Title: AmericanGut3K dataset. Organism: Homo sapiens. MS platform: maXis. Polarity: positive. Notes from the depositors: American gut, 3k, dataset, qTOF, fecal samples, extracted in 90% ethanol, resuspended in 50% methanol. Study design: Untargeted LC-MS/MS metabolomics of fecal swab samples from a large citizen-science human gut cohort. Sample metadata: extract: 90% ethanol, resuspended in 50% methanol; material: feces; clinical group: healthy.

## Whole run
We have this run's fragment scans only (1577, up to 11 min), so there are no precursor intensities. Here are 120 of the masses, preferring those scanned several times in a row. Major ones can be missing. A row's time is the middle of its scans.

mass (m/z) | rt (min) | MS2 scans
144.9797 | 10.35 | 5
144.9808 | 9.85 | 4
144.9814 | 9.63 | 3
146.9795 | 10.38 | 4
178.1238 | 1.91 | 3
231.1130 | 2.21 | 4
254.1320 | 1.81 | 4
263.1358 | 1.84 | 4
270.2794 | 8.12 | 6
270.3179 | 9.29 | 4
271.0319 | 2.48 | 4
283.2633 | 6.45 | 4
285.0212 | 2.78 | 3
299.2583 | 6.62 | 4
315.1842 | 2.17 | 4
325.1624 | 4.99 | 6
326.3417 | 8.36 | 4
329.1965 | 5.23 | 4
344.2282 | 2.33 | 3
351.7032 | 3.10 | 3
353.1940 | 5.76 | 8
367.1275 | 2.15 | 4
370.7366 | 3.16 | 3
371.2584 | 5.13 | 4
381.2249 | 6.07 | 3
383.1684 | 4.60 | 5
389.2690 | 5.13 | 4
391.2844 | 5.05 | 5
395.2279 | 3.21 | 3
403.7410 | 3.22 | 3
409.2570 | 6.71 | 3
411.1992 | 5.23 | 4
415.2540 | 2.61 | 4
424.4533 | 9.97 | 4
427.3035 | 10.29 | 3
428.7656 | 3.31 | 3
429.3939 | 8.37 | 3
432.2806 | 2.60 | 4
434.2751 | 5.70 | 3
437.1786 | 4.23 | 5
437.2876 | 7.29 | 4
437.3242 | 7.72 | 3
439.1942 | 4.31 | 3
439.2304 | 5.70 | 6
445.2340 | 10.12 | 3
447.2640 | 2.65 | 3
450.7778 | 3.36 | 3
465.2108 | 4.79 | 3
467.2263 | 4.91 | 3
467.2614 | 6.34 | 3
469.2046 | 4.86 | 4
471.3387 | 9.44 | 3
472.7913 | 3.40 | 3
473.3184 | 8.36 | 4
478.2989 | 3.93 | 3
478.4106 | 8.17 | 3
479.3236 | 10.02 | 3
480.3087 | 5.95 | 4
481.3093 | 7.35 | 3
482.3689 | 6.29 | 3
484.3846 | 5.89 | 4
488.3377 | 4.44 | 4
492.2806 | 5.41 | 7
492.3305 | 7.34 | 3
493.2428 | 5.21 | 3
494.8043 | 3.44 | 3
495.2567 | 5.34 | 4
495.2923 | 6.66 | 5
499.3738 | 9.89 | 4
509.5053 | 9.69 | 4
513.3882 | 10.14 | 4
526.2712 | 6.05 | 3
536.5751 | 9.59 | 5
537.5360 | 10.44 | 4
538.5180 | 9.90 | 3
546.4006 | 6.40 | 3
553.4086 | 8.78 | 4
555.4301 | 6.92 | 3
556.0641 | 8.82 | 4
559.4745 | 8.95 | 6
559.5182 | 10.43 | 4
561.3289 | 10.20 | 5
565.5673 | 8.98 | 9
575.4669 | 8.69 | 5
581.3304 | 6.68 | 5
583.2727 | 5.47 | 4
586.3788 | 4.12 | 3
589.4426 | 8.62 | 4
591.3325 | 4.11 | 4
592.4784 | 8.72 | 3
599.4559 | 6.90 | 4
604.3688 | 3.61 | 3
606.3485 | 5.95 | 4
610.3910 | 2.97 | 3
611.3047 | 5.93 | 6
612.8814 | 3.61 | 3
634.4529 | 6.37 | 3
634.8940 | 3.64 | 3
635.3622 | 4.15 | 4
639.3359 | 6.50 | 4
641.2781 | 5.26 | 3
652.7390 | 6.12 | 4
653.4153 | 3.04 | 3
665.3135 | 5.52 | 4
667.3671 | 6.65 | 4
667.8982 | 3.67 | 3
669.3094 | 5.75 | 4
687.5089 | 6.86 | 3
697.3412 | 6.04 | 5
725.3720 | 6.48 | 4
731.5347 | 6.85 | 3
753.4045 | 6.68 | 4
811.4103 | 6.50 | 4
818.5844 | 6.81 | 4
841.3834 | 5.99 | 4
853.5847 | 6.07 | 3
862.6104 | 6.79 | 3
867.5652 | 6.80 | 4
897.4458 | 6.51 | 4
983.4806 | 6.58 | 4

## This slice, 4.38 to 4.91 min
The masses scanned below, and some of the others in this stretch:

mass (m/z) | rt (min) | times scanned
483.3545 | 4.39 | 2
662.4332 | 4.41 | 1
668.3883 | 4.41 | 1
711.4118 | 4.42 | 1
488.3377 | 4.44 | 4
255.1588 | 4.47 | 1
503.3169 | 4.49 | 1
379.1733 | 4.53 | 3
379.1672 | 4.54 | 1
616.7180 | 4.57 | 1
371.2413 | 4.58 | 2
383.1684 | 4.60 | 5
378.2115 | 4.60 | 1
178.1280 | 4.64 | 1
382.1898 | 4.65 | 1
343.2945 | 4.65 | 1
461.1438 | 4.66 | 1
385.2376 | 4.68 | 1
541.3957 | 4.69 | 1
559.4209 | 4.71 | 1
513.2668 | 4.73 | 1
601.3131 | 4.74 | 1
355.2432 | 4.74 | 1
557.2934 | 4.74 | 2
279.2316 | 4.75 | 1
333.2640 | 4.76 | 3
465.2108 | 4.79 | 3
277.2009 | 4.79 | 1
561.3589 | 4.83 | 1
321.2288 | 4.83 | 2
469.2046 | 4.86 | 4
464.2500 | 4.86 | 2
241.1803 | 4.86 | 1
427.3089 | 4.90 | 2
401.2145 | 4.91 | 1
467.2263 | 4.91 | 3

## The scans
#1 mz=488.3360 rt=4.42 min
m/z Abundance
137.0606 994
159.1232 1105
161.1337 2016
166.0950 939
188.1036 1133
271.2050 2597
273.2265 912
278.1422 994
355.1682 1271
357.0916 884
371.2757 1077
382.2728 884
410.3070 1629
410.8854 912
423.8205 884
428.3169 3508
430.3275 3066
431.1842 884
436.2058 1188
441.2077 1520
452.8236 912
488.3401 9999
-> Low-mass fragments fit 159.1232 C6H15N4O+. No confident formula. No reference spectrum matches.

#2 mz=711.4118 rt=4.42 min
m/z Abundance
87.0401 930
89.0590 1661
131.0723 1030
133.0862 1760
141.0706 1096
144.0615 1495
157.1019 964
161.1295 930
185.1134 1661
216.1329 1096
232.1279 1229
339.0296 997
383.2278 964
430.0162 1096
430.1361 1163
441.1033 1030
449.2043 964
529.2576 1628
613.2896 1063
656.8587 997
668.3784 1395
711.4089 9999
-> Likely Muvalaplin, O=C(O)C(Cc1cccc(CN(Cc2cccc(CC(C(=O)O)C3CCNC3)c2)Cc2cccc(CC(C(=O)O)C3CCNC3)c2)c1)C1CCNC1 (C42H54N4O6, [M+H]+). (p = 0.71).
Assigned peaks:
  131.0723 C9H9N+•
  216.1329 C9H18N3O3+
  232.1279 C9H18N3O4+
  383.2278 C18H31N4O5+
  430.1361 C24H20N3O5+
  449.2043 C26H29N2O5+
  529.2576 C33H37O6+
  668.3784 C41H52N2O6+•
  711.4089 C42H55N4O6+ (precursor)
Structure candidates for C42H54N4O6 [M+H]+, most likely first:
  Muvalaplin, O=C(O)C(Cc1cccc(CN(Cc2cccc(CC(C(=O)O)C3CCNC3)c2)Cc2cccc(CC(C(=O)O)C3CCNC3)c2)c1)C1CCNC1: 71%
  none of these: 29%

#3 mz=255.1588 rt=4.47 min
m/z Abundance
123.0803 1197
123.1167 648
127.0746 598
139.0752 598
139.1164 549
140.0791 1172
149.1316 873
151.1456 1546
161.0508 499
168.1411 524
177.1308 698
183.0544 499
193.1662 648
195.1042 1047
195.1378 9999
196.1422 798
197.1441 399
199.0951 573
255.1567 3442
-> Tentative composition C14H23O4+. (p = 0.64).
Assigned peaks:
  123.0803 C8H11O+
  123.1167 C9H15+
  127.0746 C7H11O2+
  139.0752 C8H11O2+
  149.1316 C11H17+
  195.1378 C12H19O2+ loss of C2H4O2
  199.0951 C10H15O4+ loss of C4H8
  255.1567 C14H23O4+ (precursor)

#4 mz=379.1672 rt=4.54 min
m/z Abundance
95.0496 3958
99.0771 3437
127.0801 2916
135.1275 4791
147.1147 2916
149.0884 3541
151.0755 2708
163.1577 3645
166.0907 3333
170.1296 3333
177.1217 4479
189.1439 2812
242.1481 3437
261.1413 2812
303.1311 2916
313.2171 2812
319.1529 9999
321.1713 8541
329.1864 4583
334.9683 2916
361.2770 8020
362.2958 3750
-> Low-mass fragments fit 95.0496 C6H7O+. No confident formula. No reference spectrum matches.

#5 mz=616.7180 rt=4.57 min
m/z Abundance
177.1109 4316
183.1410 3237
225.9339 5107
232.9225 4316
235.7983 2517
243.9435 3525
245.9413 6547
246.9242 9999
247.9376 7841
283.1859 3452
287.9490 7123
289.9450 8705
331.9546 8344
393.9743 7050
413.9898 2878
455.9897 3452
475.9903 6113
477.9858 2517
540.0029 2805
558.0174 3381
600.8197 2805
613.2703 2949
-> Likely inorganic or metal-containing ion. A better scan would help confirm this. (p = 0.78)

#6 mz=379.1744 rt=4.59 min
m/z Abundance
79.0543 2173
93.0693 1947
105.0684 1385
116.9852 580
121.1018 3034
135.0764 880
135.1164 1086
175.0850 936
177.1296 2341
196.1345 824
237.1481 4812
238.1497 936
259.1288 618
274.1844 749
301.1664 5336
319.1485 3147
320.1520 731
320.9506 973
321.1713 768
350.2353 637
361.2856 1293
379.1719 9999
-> Tentative composition C20H27O7+.

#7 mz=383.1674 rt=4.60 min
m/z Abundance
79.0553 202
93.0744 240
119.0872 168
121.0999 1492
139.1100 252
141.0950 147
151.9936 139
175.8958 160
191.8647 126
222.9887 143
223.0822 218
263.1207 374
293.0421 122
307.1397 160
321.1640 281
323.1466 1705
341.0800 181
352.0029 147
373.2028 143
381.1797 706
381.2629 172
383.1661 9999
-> Tentative composition C17H28NaO8+. A better scan would help confirm this. (p = 0.80).
Assigned peaks:
  121.0999 C9H13+
  139.1100 C7H16NaO+
  307.1397 C13H23O8+ loss of C4H5Na
  323.1466 C15H24NaO6+ loss of C2H4O2
  383.1661 C17H28NaO8+ (precursor)

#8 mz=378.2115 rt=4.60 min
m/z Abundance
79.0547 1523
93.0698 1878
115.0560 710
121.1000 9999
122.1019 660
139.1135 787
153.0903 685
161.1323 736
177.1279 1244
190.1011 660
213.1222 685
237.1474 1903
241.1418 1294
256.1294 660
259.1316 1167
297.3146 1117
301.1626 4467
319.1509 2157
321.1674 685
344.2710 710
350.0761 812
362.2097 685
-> Likely formula C17H28O8 ([M+NH4]+, ion C17H32NO8+). (p = 0.90). Likely class: Carboxylic acids and derivatives. A better scan would help confirm this.
Assigned peaks:
  79.0547 C6H7+
  93.0698 C7H9+
  121.1000 C9H13+
  153.0903 C9H13O2+
  161.1323 C12H17+
  177.1279 C12H17O+
  237.1474 C14H21O3+
  241.1418 C13H21O4+
  259.1316 C16H19O3+
  301.1626 C15H25O6+ loss of C2H7NO2
Structure candidates for C17H28O8 [M+NH4]+, most likely first:
  [5-acetyloxy-3,3-bis(2-acetyloxyethyl)pentyl] acetate, CC(=O)OCCC(CCOC(C)=O)(CCOC(C)=O)CCOC(C)=O: 13%
  4,6,8-triacetyloxynonan-2-yl acetate, CC(=O)OC(C)CC(CC(CC(C)OC(C)=O)OC(C)=O)OC(C)=O: 10%
  [(2R,3R,4R,5S)-3,4,5-triacetyloxynonan-2-yl] acetate, CCCCC(OC(C)=O)C(OC(C)=O)C(OC(C)=O)C(C)OC(C)=O: 5%
  none of these: 72%

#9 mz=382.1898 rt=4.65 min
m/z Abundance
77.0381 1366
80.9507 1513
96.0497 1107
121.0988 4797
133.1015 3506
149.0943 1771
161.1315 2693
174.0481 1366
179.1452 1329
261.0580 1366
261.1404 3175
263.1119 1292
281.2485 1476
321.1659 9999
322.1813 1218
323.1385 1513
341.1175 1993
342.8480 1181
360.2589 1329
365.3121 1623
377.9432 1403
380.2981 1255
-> Tentative composition C22H25FN3O2+. A better scan would help confirm this.

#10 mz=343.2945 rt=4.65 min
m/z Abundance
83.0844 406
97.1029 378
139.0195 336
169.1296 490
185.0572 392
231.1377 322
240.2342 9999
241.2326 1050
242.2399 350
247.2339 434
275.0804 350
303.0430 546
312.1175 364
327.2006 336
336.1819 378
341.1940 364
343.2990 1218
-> Ion formula C19H39N2O3+; adduct and structure open. A better scan would help confirm this.

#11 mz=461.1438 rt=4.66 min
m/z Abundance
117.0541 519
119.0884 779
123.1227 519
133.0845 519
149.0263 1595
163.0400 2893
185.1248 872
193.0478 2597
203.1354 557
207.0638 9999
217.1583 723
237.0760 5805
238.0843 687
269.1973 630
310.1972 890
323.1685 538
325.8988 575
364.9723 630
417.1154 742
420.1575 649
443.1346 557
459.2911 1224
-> Tentative composition C23H25O10+. A better scan would help confirm this. (p = 0.82).
Assigned peaks:
  117.0541 C5H9O3+
  207.0638 C11H11O4+
  217.1583 C15H21O+
  237.0760 C12H13O5+
  417.1154 C21H21O9+ loss of C2H4O
  443.1346 C23H23O9+ loss of H2O

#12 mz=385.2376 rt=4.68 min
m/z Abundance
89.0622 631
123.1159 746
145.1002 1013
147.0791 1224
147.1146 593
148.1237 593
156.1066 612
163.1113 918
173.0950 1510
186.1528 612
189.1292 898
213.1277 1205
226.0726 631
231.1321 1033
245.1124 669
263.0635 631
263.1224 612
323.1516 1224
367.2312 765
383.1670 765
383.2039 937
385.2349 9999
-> Ion formula C24H33O4+; adduct and structure open.

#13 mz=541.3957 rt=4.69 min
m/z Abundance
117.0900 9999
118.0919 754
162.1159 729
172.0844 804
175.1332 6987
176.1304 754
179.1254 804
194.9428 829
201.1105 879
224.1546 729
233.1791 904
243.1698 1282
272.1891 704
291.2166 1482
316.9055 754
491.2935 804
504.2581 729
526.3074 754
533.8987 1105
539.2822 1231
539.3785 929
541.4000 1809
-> Likely PPG (9), CC(O)COC(C)COC(C)COC(C)COC(C)COC(C)COC(C)COC(C)COC(C)CO (C27H56O10, [M+H]+). (p = 0.85). Likely class: Organooxygen compounds.
Assigned peaks:
  117.0900 C6H13O2+
  175.1332 C9H19O3+
  201.1105 C10H17O4+
  291.2166 C15H31O5+
  541.4000 C27H57O10+ (precursor)
Structure candidates for C27H56O10 [M+H]+, most likely first:
  PPG (9), CC(O)COC(C)COC(C)COC(C)COC(C)COC(C)COC(C)COC(C)COC(C)CO: 85%
  none of these: 15%

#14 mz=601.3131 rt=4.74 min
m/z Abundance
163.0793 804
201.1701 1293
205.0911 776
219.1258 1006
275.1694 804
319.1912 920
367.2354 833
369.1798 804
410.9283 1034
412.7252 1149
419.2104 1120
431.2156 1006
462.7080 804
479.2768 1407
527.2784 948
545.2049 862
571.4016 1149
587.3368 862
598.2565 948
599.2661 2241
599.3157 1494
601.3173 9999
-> No confident formula. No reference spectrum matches.

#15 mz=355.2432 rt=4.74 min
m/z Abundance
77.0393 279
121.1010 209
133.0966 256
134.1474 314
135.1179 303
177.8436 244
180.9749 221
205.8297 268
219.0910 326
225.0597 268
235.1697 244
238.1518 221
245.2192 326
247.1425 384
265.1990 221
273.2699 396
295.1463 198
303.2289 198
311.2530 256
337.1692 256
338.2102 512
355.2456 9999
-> Tentative composition C18H36NaO5+. This ion alone may not settle the call.

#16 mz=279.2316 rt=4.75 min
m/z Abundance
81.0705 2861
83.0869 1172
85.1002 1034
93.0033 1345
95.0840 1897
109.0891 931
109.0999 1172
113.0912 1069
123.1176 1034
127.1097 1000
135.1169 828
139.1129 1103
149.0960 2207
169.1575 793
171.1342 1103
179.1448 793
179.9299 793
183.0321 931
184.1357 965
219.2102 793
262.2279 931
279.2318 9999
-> Ion formula C18H31O2+; adduct and structure open.

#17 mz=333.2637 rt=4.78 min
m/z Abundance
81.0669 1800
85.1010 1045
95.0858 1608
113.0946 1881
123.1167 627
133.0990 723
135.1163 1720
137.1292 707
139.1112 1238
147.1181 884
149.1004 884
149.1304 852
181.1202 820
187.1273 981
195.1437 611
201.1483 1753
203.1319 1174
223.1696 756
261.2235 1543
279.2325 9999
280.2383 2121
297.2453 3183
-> Likely formula C18H36O5 ([M+H]+, ion C18H37O5+). A better scan would help confirm this. (p = 0.76).
Assigned peaks:
  85.1010 C6H13+
  95.0858 C7H11+
  123.1167 C9H15+
  135.1163 C10H15+
  139.1112 C9H15O+
  201.1483 C11H21O3+
  279.2325 C18H31O2+ loss of 3 H2O
Structure candidates for C18H36O5 [M+H]+, most likely first:
  Isophloionolic acid, O=C(O)CCCCCCCC(O)C(O)CCCCCCCCO: 13%
  9,10,13-trihydroxystearic acid, CCCCCC(O)CCC(O)C(O)CCCCCCCC(=O)O: 5%
  9,10,12-trihydroxyoctadecanoic acid, CCCCCCC(O)CC(O)C(O)CCCCCCCC(=O)O: 4%
  none of these: 78%

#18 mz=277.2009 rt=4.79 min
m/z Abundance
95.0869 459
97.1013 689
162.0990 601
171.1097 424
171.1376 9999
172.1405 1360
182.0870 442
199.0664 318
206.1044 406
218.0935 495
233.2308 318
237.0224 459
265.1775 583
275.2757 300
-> Tentative composition C14H29O5+. A better scan would help confirm this. (p = 0.79).
Assigned peaks:
  97.1013 C7H13+
  171.1376 C10H19O2+

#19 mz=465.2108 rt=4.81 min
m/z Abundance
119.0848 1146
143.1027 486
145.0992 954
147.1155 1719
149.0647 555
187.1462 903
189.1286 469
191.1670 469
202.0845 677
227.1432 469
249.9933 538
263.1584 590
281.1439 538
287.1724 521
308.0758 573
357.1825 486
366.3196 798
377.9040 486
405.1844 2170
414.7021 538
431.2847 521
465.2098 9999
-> Tentative composition C22H34NaO9+. A better scan would help confirm this.

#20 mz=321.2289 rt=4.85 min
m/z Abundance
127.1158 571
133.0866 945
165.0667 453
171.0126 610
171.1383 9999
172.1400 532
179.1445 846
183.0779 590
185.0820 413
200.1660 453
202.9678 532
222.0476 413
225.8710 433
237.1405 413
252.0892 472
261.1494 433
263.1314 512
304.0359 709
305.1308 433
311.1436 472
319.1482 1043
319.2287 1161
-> Likely 2-[2-[2-(2-hydroxyethoxy)ethoxy]ethoxy]ethyl octanoate, CCCCCCCC(=O)OCCOCCOCCOCCO (C16H32O6, [M+H]+). (p = 0.74). Likely class: Fatty Acyls. A better scan would help confirm this.
Assigned peaks:
  133.0866 C6H13O3+
  171.1383 C10H19O2+
Structure candidates for C16H32O6 [M+H]+, most likely first:
  2-[2-[2-(2-hydroxyethoxy)ethoxy]ethoxy]ethyl octanoate, CCCCCCCC(=O)OCCOCCOCCOCCO: 74%
  none of these: 26%

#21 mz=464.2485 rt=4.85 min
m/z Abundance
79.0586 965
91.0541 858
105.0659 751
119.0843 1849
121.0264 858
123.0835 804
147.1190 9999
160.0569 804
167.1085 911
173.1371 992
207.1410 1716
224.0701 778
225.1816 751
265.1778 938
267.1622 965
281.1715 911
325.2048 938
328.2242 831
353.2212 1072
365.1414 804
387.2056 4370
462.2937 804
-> Tentative composition C21H38NO10+. A better scan would help confirm this. Some main peaks are unassigned, so the spectrum may be mixed.

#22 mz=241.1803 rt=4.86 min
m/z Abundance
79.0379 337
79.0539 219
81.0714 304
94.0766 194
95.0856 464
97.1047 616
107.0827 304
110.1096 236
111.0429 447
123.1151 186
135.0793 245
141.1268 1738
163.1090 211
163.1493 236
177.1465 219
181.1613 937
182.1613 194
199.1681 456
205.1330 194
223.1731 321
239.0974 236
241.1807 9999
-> Ion formula C14H25O3+; adduct and structure open. A better scan would help confirm this.

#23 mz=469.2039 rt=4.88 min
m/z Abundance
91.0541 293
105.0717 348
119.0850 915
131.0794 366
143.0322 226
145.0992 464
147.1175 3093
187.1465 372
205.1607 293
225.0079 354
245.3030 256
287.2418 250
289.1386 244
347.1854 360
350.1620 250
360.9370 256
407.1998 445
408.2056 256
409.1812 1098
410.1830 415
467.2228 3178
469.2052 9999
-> Tentative composition C21H34NaO10+. A better scan would help confirm this. (p = 0.80).
Assigned peaks:
  91.0541 C7H7+
  119.0850 C9H11+
  143.0322 C4H8NaO4+
  147.1175 C11H15+
  289.1386 C15H22NaO4+
  347.1854 C20H27O5+
  409.1812 C19H30NaO8+ loss of C2H4O2
  469.2052 C21H34NaO10+ (precursor)

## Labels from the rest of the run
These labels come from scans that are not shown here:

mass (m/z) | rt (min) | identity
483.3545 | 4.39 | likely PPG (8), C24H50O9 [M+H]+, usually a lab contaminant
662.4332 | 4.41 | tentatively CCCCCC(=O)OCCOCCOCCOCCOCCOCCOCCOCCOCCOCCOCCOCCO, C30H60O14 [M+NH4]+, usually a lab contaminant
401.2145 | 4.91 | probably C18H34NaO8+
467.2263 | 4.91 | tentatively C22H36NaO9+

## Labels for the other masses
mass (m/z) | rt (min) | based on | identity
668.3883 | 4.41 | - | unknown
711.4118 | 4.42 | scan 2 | likely Muvalaplin, C42H54N4O6 [M+H]+
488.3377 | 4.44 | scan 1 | unknown
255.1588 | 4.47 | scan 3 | tentatively C14H23O4+
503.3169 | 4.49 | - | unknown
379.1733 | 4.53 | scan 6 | tentatively C20H27O7+
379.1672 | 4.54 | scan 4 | unknown
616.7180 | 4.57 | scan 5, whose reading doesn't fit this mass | unknown
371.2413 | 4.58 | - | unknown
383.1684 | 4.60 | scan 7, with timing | probably [M+Na]+ of the molecule that gives 378.2115 (C17H28O8)
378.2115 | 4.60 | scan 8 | probably C17H28O8 [M+NH4]+
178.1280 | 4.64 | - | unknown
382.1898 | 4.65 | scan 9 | tentatively C22H25FN3O2+
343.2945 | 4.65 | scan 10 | probably C19H39N2O3+
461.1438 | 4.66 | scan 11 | tentatively C23H25O10+
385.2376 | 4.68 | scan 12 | probably C24H33O4+
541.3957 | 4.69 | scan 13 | likely PPG (9), C27H56O10 [M+H]+, usually a lab contaminant
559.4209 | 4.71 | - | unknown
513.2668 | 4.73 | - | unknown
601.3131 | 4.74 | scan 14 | unknown
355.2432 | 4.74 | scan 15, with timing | probably [M+Na]+ of the molecule that gives 333.2640 (C18H36O5)
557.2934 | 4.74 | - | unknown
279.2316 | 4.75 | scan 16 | probably C18H31O2+
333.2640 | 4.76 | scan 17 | probably C18H36O5 [M+H]+
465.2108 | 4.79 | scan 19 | tentatively C22H34NaO9+
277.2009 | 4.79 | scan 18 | tentatively C14H29O5+
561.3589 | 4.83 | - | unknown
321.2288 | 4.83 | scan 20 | likely 2-[2-[2-(2-hydroxyethoxy)ethoxy]ethoxy]ethyl octanoate, C16H32O6 [M+H]+, usually a lab contaminant
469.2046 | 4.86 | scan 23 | tentatively C21H34NaO10+
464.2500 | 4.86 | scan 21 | tentatively C21H38NO10+ (the spectrum may be mixed)
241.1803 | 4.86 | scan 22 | probably C14H25O3+
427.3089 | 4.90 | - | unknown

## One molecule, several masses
- At 4.60 min, 2 masses probably come from one molecule, C17H28O8: 378.2115 [M+NH4]+ and 383.1684 [M+Na]+.
- At 4.76 min, 2 masses probably come from one molecule, C18H36O5: 333.2640 [M+H]+ and 355.2432 [M+Na]+.